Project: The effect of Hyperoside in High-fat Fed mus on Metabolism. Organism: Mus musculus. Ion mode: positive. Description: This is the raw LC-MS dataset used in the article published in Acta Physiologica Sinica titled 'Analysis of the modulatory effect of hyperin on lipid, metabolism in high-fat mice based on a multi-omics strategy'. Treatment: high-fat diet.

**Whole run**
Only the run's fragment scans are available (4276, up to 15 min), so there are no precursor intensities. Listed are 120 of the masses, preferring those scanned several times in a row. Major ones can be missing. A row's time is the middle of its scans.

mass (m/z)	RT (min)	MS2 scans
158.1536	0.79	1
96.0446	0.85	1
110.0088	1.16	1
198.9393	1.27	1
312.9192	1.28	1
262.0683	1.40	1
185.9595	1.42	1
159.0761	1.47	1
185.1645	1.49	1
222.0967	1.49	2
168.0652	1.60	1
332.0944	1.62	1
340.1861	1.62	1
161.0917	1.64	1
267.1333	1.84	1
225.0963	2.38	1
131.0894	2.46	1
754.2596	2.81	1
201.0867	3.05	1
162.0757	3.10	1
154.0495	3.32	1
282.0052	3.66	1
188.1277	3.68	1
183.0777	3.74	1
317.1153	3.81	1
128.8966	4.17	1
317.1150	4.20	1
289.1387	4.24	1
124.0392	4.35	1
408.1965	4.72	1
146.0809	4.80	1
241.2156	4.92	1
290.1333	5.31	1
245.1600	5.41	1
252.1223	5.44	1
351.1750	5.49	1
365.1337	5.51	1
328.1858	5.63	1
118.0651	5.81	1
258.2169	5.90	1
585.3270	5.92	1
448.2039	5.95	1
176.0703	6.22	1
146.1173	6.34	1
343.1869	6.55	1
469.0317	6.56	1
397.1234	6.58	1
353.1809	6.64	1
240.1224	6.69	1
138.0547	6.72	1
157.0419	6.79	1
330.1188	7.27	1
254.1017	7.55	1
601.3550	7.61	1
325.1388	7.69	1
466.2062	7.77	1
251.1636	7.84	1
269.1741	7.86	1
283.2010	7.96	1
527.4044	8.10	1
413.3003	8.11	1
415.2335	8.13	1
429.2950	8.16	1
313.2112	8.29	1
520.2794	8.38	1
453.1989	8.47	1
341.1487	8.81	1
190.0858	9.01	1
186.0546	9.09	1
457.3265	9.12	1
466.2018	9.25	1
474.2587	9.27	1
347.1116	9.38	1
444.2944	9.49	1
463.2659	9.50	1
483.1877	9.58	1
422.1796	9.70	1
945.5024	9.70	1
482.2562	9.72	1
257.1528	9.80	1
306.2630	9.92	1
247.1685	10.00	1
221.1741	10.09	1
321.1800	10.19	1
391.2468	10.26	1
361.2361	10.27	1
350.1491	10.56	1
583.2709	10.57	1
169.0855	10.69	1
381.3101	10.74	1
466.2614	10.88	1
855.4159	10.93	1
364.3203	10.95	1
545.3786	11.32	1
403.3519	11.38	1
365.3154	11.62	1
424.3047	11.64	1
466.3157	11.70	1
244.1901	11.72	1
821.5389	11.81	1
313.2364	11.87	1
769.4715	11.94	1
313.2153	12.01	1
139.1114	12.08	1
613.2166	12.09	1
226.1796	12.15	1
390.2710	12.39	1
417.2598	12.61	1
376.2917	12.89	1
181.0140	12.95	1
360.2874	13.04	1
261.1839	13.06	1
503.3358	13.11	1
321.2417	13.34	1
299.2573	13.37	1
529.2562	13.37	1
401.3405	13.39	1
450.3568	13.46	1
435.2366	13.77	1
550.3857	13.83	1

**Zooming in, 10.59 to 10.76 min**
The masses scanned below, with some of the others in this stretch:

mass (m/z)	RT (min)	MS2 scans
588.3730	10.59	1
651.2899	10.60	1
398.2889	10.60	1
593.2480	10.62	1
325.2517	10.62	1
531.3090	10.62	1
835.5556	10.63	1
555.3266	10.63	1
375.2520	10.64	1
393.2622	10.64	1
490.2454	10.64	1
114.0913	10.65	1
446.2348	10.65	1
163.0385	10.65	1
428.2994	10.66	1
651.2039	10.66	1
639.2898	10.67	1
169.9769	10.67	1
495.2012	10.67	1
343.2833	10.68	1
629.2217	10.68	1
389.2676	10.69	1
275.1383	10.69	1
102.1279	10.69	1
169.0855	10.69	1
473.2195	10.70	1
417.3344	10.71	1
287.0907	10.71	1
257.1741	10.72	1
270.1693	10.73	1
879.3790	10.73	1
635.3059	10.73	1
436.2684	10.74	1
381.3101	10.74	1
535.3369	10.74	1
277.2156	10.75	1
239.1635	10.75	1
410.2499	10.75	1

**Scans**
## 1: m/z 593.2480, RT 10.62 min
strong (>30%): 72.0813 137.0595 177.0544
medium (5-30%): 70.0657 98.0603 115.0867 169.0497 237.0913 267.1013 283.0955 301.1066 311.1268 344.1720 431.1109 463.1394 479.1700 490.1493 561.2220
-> Ion C32H37N2O9+, likely [M+H]+ of C32H36N2O9; structure open. Estimated probability 0.73.
Fragment ions: 70.0657: C4H8N+ | 72.0813: C4H10N+ | 98.0603: C5H8NO+ | 115.0867: C5H11N2O+ | 137.0595: C8H9O2+ | 169.0497: C8H9O4+ | 177.0544: C10H9O3+ | 237.0913: C16H13O2+ | 267.1013: C17H15O3+ | 283.0955: C17H15O4+ | 301.1066: C17H17O5+ | 311.1268: C19H19O4+ | 463.1394: C26H23O8+ | 479.1700: C27H27O8+ | 490.1493: C27H24NO8+ | 561.2220: C31H33N2O8+ loss of CH4O

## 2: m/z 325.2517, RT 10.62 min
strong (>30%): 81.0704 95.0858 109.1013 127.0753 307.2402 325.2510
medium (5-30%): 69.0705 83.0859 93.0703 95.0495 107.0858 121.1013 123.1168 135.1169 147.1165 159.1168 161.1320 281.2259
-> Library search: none. No confident formula. Low-mass fragments fit 161.1320 C12H17+, 159.1168 C12H15+, 147.1165 C11H15+, 135.1169 C10H15+, 123.1168 C9H15+, 121.1013 C9H13+, 109.1013 C8H13+, 107.0858 C8H11+, 95.0858 C7H11+, 95.0495 C6H7O+, 93.0703 C7H9+, 83.0859 C6H11+, 81.0704 C6H9+.

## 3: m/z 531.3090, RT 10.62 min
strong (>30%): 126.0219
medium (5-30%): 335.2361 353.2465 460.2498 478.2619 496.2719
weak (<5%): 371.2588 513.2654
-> Ion C26H47N2O7S+, likely [M+NH4]+ of C26H43NO7S; structure open. Estimated probability 0.98. Class: Steroids and steroid derivatives.
Possible structures for C26H43NO7S [M+NH4]+ (probability): CC(CCC(=O)NCCS(=O)(=O)O)C1CCC2C3C(=O)C(O)C4CC(O)CCC4(C)C3CCC12C (in silico) (0.14) | 7-oxo-taurodeoxycholate, CC(CCC(=O)NCCS(=O)(=O)O)C1CCC2C3C(=O)CC4CC(O)CCC4(C)C3CC(O)C12C (0.14) | none of these (0.72)
Fragment ions: 126.0219: C2H8NO3S+ | 478.2619: C26H40NO5S+ loss of 2 H2O + NH3 | 496.2719: C26H42NO6S+ loss of H2O + NH3

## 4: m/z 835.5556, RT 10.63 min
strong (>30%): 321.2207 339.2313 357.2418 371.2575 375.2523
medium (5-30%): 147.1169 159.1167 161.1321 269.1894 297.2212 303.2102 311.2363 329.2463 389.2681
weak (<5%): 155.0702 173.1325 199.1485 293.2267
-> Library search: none. No confident formula. Low-mass fragments fit 161.1321 C12H17+, 159.1167 C12H15+, 147.1169 C11H15+.

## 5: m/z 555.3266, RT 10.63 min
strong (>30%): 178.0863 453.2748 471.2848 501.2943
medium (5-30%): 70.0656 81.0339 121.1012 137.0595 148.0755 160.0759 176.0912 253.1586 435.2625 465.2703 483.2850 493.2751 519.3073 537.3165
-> Ion formula probably C28H47N2O9+. Estimated probability 0.55.
Fragment ions: 70.0656: C4H8N+ | 81.0339: C5H5O+ | 121.1012: C9H13+ | 137.0595: C8H9O2+ | 148.0755: C9H10NO+ | 160.0759: C10H10NO+ | 176.0912: C7H14NO4+ | 178.0863: C10H12NO2+ | 253.1586: C18H21O+ | 435.2625: C24H37NO6+• | 453.2748: C27H37N2O4+ | 471.2848: C27H39N2O5+ | 483.2850: C28H39N2O5+ | 501.2943: C25H43NO9+• | 519.3073: C28H43N2O7+ loss of 2 H2O | 537.3165: C28H45N2O8+ loss of H2O

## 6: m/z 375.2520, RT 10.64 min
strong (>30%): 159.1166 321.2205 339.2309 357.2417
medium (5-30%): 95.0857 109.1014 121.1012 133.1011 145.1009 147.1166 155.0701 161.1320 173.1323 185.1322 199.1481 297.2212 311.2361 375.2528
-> Formula C23H34O4, ion [M+H]+. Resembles Digitoxigenin (CC12CCC(O)CC1CCC1C2CCC2(C)C(C3=CC(=O)OC3)CCC12O) but not peak for peak; possibly an isomer.
Fragment ions: 95.0857: C7H11+ | 109.1014: C8H13+ | 121.1012: C9H13+ | 133.1011: C10H13+ | 145.1009: C11H13+ | 147.1166: C11H15+ | 159.1166: C12H15+ | 161.1320: C12H17+ | 173.1323: C13H17+ | 185.1322: C14H17+ | 199.1481: C15H19+ | 321.2205: C23H29O+ loss of 3 H2O | 339.2309: C23H31O2+ loss of 2 H2O | 357.2417: C23H33O3+ loss of H2O | 375.2528: C23H35O4+ precursor

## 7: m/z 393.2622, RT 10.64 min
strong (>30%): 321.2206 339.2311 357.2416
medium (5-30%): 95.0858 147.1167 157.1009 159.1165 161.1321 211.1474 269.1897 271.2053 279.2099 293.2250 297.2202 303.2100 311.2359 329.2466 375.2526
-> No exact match. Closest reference: a known compound, CC(CCC(=O)O)C1CCC2C3C(=O)C(O)C4CC(O)CCC4(C)C3CCC12C ([M+H]+ 407.2792), shifted by -14.0157 (-CH2). Ion C23H37O5+, neutral C23H36O5. Probably one CH2 fewer (demethylated form or lower homolog); the site is not known. Treat the relationship as a lead only.
Fragment ions: 95.0858: C7H11+ | 147.1167: C11H15+ | 157.1009: C12H13+ | 159.1165: C12H15+ | 161.1321: C12H17+ | 211.1474: C16H19+ | 279.2099: C21H27+ | 303.2100: C23H27+ | 311.2359: C22H31O+ | 321.2206: C23H29O+ | 329.2466: C22H33O2+ loss of CH2O2 + H2O | 339.2311: C23H31O2+ loss of 3 H2O | 357.2416: C23H33O3+ loss of 2 H2O | 375.2526: C23H35O4+ loss of H2O

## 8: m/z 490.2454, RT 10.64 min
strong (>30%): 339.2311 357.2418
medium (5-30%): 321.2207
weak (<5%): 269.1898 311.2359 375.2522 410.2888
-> Ion formula probably C23H40NO8S+. Another ion of the same compound would help confirm this. Some main peaks are unassigned, so the spectrum may be mixed.

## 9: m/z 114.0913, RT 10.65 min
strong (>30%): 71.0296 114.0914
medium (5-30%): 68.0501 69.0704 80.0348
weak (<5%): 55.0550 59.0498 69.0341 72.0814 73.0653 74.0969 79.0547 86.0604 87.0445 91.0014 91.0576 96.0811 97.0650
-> Ion formula probably C6H12NO+. The call may need more than this one scan.

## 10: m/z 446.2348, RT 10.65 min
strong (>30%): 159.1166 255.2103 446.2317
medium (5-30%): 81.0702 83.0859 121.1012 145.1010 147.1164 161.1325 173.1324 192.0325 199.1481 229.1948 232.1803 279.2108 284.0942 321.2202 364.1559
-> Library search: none. Formula candidates: C28H33ClN3+, score 0.31. Low-mass fragments fit 173.1324 C13H17+, 161.1325 C12H17+, 159.1166 C12H15+, 147.1164 C11H15+, 145.1010 C11H13+, 121.1012 C9H13+, 83.0859 C6H11+, 81.0702 C6H9+.

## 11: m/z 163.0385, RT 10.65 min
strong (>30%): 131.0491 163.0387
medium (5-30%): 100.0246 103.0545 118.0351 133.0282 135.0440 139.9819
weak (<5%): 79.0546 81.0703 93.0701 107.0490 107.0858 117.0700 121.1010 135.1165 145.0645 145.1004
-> Ion formula C9H7O3+; adduct and structure open.

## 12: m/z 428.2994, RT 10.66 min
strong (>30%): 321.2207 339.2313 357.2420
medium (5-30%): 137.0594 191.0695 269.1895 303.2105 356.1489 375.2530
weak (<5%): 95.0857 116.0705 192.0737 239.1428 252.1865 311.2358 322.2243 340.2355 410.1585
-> Ion C23H42NO6+, likely [M+NH4]+ of C23H38O6; structure open. Estimated probability 0.93.
Fragment ions: 95.0857: C7H11+ | 137.0594: C8H9O2+ | 191.0695: C11H11O3+ | 339.2313: C23H31O2+ | 357.2420: C23H33O3+ | 375.2530: C23H35O4+ loss of 2 H2O + NH3

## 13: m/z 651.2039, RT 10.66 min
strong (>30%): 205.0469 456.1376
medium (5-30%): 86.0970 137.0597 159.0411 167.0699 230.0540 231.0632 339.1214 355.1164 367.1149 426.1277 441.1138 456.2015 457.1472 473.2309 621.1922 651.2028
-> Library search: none. No confident formula. Low-mass fragments fit 137.0597 C8H9O2+.

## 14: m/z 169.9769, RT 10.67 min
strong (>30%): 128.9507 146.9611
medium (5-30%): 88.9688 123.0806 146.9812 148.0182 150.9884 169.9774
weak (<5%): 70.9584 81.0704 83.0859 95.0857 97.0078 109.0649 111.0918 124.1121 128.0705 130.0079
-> Likely iron adduct ion: FeC4H6N2O2+. Estimated probability 0.77.

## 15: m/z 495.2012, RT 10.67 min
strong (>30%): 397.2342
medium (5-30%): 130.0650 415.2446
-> Ion C23H36NaO8S+, likely [M+Na]+ of C23H36O8S; structure open. Estimated probability 0.77.
Fragment ions: 397.2342: C23H34NaO4+ loss of H2O4S | 415.2446: C23H36NaO5+ loss of SO3

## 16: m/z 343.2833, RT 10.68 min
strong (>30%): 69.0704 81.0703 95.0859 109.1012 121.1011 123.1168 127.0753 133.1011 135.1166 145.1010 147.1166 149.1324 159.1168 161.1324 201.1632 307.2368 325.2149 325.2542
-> Ion formula probably C20H39O4+. Estimated probability 0.84.
Fragment ions: 69.0704: C5H9+ | 81.0703: C6H9+ | 95.0859: C7H11+ | 109.1012: C8H13+ | 121.1011: C9H13+ | 123.1168: C9H15+ | 127.0753: C7H11O2+ | 133.1011: C10H13+ | 135.1166: C10H15+ | 145.1010: C11H13+ | 147.1166: C11H15+ | 149.1324: C11H17+ | 159.1168: C12H15+ | 161.1324: C12H17+

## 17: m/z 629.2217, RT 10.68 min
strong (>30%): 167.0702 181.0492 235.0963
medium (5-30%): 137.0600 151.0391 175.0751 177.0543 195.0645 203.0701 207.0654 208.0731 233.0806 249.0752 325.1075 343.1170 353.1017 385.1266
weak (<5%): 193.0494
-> Ion C32H37O13+, likely [M+H]+ of C32H36O13; structure open. Estimated probability 0.89.
Fragment ions: 137.0600: C8H9O2+ | 151.0391: C8H7O3+ | 167.0702: C9H11O3+ | 175.0751: C11H11O2+ | 177.0543: C10H9O3+ | 181.0492: C9H9O4+ | 193.0494: C10H9O4+ | 195.0645: C10H11O4+ | 203.0701: C12H11O3+ | 207.0654: C11H11O4+ | 208.0731: C11H12O4+• | 233.0806: C13H13O4+ | 235.0963: C13H15O4+ | 249.0752: C13H13O5+ | 325.1075: C19H17O5+ | 343.1170: C19H19O6+ | 353.1017: C20H17O6+

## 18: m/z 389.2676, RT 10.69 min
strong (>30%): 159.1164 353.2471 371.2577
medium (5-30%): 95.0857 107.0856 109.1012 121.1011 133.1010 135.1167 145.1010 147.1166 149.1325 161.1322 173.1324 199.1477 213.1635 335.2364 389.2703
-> Level 3: related to the [M+H-2H2O]+ ion of Muricholic acid, CC(CCC(=O)O)C1CCC2C3C(O)C(O)C4CC(O)CCC4(C)C3CCC12C, with +O (+15.9949 Da). Ion formula C24H37O4+. Probably an extra oxygen (hydroxylated or oxidized form); the site is not known. The link is tentative.
Fragment ions: 95.0857: C7H11+ | 107.0856: C8H11+ | 109.1012: C8H13+ | 121.1011: C9H13+ | 133.1010: C10H13+ | 135.1167: C10H15+ | 145.1010: C11H13+ | 147.1166: C11H15+ | 149.1325: C11H17+ | 159.1164: C12H15+ | 161.1322: C12H17+ | 173.1324: C13H17+ | 199.1477: C15H19+ | 213.1635: C16H21+ | 335.2364: C24H31O+ loss of 3 H2O | 353.2471: C24H33O2+ loss of 2 H2O | 371.2577: C24H35O3+ loss of H2O | 389.2703: C24H37O4+ precursor

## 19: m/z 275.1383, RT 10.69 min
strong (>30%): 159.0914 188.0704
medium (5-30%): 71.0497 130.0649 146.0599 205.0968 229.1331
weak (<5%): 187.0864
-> Ion C15H19N2O3+, likely [M+H]+ of C15H18N2O3; structure open. Estimated probability 1.00. Class: Carboxylic acids and derivatives.
Possible structures for C15H18N2O3 [M+H]+ (probability): 3-(1H-indol-3-yl)-2-(2-methylpropanamido)propanoic acid, CC(C)C(=O)NC(Cc1c[nH]c2ccccc12)C(=O)O (0.07) | C4:0 N-Acyl Tryptophan, CCCC(=O)NC(Cc1c[nH]c2ccccc12)C(=O)O (in silico) (0.05) | none of these (0.88)
Fragment ions: 71.0497: C4H7O+ | 130.0649: C9H8N+ | 146.0599: C9H8NO+ | 159.0914: C10H11N2+ | 188.0704: C11H10NO2+ loss of C4H9NO | 205.0968: C11H13N2O2+ loss of C4H6O | 229.1331: C14H17N2O+ loss of CH2O2

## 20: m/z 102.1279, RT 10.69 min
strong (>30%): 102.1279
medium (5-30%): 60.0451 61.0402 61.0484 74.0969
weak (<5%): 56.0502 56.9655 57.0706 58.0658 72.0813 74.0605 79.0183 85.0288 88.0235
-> Ion formula C6H16N+; adduct and structure open.

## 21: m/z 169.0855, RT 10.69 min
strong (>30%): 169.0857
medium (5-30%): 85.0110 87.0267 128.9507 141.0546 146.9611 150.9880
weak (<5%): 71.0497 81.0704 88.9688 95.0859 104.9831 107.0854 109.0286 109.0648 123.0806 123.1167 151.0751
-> Ion C9H13O3+, likely [M+H]+ of C9H12O3; structure open.

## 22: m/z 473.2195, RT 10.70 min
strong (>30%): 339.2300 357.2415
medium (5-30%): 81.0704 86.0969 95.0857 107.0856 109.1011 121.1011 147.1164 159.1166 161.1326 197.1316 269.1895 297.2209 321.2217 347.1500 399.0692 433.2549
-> Comes out with scan 15, and together they fit one molecule, C23H36O8S, as [M+Na]+ there and [M+H]+ here. The ion is then C23H37O8S+.

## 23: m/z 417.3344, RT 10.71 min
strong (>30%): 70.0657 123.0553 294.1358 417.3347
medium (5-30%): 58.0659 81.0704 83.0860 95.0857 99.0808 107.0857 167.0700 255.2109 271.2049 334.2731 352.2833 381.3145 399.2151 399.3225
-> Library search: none. No confident formula. Losses from the precursor: 2 H2O to 381.3145. Low-mass fragments fit 123.0553 C6H7N2O+, 107.0857 C8H11+, 99.0808 C6H11O+, 95.0857 C7H11+, 83.0860 C6H11+.

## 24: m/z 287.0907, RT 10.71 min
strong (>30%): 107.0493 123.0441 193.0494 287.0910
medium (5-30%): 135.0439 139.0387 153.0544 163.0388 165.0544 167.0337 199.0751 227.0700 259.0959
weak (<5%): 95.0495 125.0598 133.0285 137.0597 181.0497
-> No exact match. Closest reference: Dihydrodaidzein, O=C1c2ccc(O)cc2OCC1c1ccc(O)cc1 ([M+H]+ 257.0808), shifted by +30.0106 (+CH2O). Ion C16H15O5+, neutral C16H14O5. The link is tentative.
Fragment ions: 95.0495: C6H7O+ | 107.0493: C7H7O+ | 123.0441: C7H7O2+ | 125.0598: C7H9O2+ | 135.0439: C8H7O2+ | 137.0597: C8H9O2+ | 153.0544: C8H9O3+ | 163.0388: C9H7O3+ | 165.0544: C9H9O3+ | 167.0337: C8H7O4+ | 193.0494: C10H9O4+ loss of C6H6O | 199.0751: C13H11O2+ loss of C3H4O3 | 227.0700: C14H11O3+ loss of C2H4O2 | 259.0959: C15H15O4+ loss of CO | 287.0910: C16H15O5+ precursor

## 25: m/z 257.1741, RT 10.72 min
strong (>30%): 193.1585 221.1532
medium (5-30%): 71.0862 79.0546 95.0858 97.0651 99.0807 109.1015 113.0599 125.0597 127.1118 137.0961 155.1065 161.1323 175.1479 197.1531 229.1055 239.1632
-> Ion formula C14H25O4+; adduct and structure open. Estimated probability 1.00.
Fragment ions: 71.0862: C5H11+ | 79.0546: C6H7+ | 95.0858: C7H11+ | 97.0651: C6H9O+ | 99.0807: C6H11O+ | 109.1015: C8H13+ | 113.0599: C6H9O2+ | 125.0597: C7H9O2+ | 127.1118: C8H15O+ | 137.0961: C9H13O+ | 155.1065: C9H15O2+ | 161.1323: C12H17+ | 175.1479: C13H19+ | 193.1585: C13H21O+ loss of CH2O2 + H2O | 197.1531: C12H21O2+ loss of C2H4O2 | 221.1532: C14H21O2+ loss of 2 H2O | 239.1632: C14H23O3+ loss of H2O

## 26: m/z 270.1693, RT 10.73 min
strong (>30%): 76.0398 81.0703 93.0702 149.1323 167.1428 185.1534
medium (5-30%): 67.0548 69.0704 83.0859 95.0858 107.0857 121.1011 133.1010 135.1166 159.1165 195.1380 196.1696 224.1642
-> Ion formula C14H24NO4+; adduct and structure open. Estimated probability 1.00.
Fragment ions: 67.0548: C5H7+ | 69.0704: C5H9+ | 76.0398: C2H6NO2+ | 81.0703: C6H9+ | 83.0859: C6H11+ | 93.0702: C7H9+ | 95.0858: C7H11+ | 107.0857: C8H11+ | 121.1011: C9H13+ | 133.1010: C10H13+ | 135.1166: C10H15+ | 149.1323: C11H17+ | 159.1165: C12H15+ | 167.1428: C11H19O+ | 185.1534: C11H21O2+ loss of C3H3NO2 | 195.1380: C12H19O2+ loss of C2H5NO2 | 196.1696: C12H22NO+ loss of C2H2O3 | 224.1642: C13H22NO2+ loss of CH2O2

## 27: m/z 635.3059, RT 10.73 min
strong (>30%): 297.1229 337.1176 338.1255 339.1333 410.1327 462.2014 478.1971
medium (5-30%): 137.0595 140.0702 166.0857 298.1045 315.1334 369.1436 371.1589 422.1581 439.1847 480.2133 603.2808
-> Ion C34H43N4O8+, likely [M+H]+ of C34H42N4O8; structure open. Estimated probability 0.92. Class: Tetrapyrroles and derivatives.
Possible structures for C34H42N4O8 [M+H]+ (probability): CCC1=C(C)C(Cc2[nH]c(C3c4[nH]c(CC5NC(=O)C(C)=C5CCO)c(C)c4C(=O)C3C(=O)OC)c(CCC(=O)O)c2C)NC1=O (in silico) (0.21) | none of these (0.79)
Fragment ions: 137.0595: C8H9O2+ | 140.0702: C7H10NO2+ | 166.0857: C9H12NO2+ | 297.1229: C17H17N2O3+ | 298.1045: C14H18O7+• | 315.1334: C17H19N2O4+ | 337.1176: C19H17N2O4+ | 338.1255: C19H18N2O4+• | 339.1333: C19H19N2O4+ | 369.1436: C20H21N2O5+ | 422.1581: C22H22N4O5+• | 462.2014: C26H28N3O5+ | 478.1971: C26H28N3O6+ | 480.2133: C26H30N3O6+ | 603.2808: C33H39N4O7+ loss of CH4O

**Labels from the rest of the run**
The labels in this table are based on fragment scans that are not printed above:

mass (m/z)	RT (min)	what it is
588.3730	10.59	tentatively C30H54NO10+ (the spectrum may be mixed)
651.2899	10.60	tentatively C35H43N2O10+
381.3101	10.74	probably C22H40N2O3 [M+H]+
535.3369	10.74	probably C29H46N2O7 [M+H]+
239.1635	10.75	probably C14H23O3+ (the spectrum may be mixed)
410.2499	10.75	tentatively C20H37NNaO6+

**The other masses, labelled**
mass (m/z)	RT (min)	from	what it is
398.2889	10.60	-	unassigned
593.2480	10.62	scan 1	probably C32H36N2O9 [M+H]+
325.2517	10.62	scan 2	unassigned
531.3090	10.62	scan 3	probably C26H43NO7S [M+NH4]+
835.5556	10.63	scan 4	unassigned
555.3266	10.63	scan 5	tentatively C28H47N2O9+
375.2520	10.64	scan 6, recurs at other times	tentatively Digitoxigenin or an isomer, C23H34O4 [M+H]+ (perhaps background, or a peak's tail)
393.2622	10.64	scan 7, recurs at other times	probably C23H36O5 [M+H]+ (perhaps background, or a peak's tail)
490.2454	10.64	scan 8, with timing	probably [M+NH4]+ of the molecule that gives 495.2012 (C23H36O8S)
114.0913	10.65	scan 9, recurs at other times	tentatively C6H12NO+ (perhaps background, or a peak's tail)
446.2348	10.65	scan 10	unassigned
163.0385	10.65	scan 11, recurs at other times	probably C9H7O3+ (perhaps background, or a peak's tail)
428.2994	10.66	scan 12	probably C23H38O6 [M+NH4]+
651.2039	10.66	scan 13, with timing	probably [M+Na]+ of the molecule that gives 629.2217 (C32H36O13)
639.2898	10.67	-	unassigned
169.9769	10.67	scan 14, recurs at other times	probably an iron adduct ion (perhaps background, or a peak's tail)
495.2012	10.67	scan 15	probably C23H36O8S [M+Na]+
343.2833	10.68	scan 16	tentatively C20H39O4+
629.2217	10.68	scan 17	probably C32H36O13 [M+H]+
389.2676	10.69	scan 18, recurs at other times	C24H37O4+ (perhaps background, or a peak's tail)
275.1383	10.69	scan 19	probably C15H18N2O3 [M+H]+
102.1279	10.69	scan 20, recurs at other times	probably C6H16N+ (perhaps background, or a peak's tail)
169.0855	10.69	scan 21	probably C9H12O3 [M+H]+
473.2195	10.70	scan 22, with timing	probably [M+H]+ of the molecule that gives 495.2012 (C23H36O8S)
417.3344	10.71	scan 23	unassigned
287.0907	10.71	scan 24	probably C16H14O5 [M+H]+
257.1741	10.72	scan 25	C14H25O4+
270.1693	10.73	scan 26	C14H24NO4+
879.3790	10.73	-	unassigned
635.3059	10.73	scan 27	probably C34H42N4O8 [M+H]+
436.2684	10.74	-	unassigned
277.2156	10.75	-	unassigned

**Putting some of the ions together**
- At 10.67 min, 3 masses probably come from one molecule, C23H36O8S: 495.2012 [M+Na]+, 473.2195 [M+H]+ and 490.2454 [M+NH4]+.
- At 10.68 min, 2 masses probably come from one molecule, C32H36O13: 629.2217 [M+H]+ and 651.2039 [M+Na]+.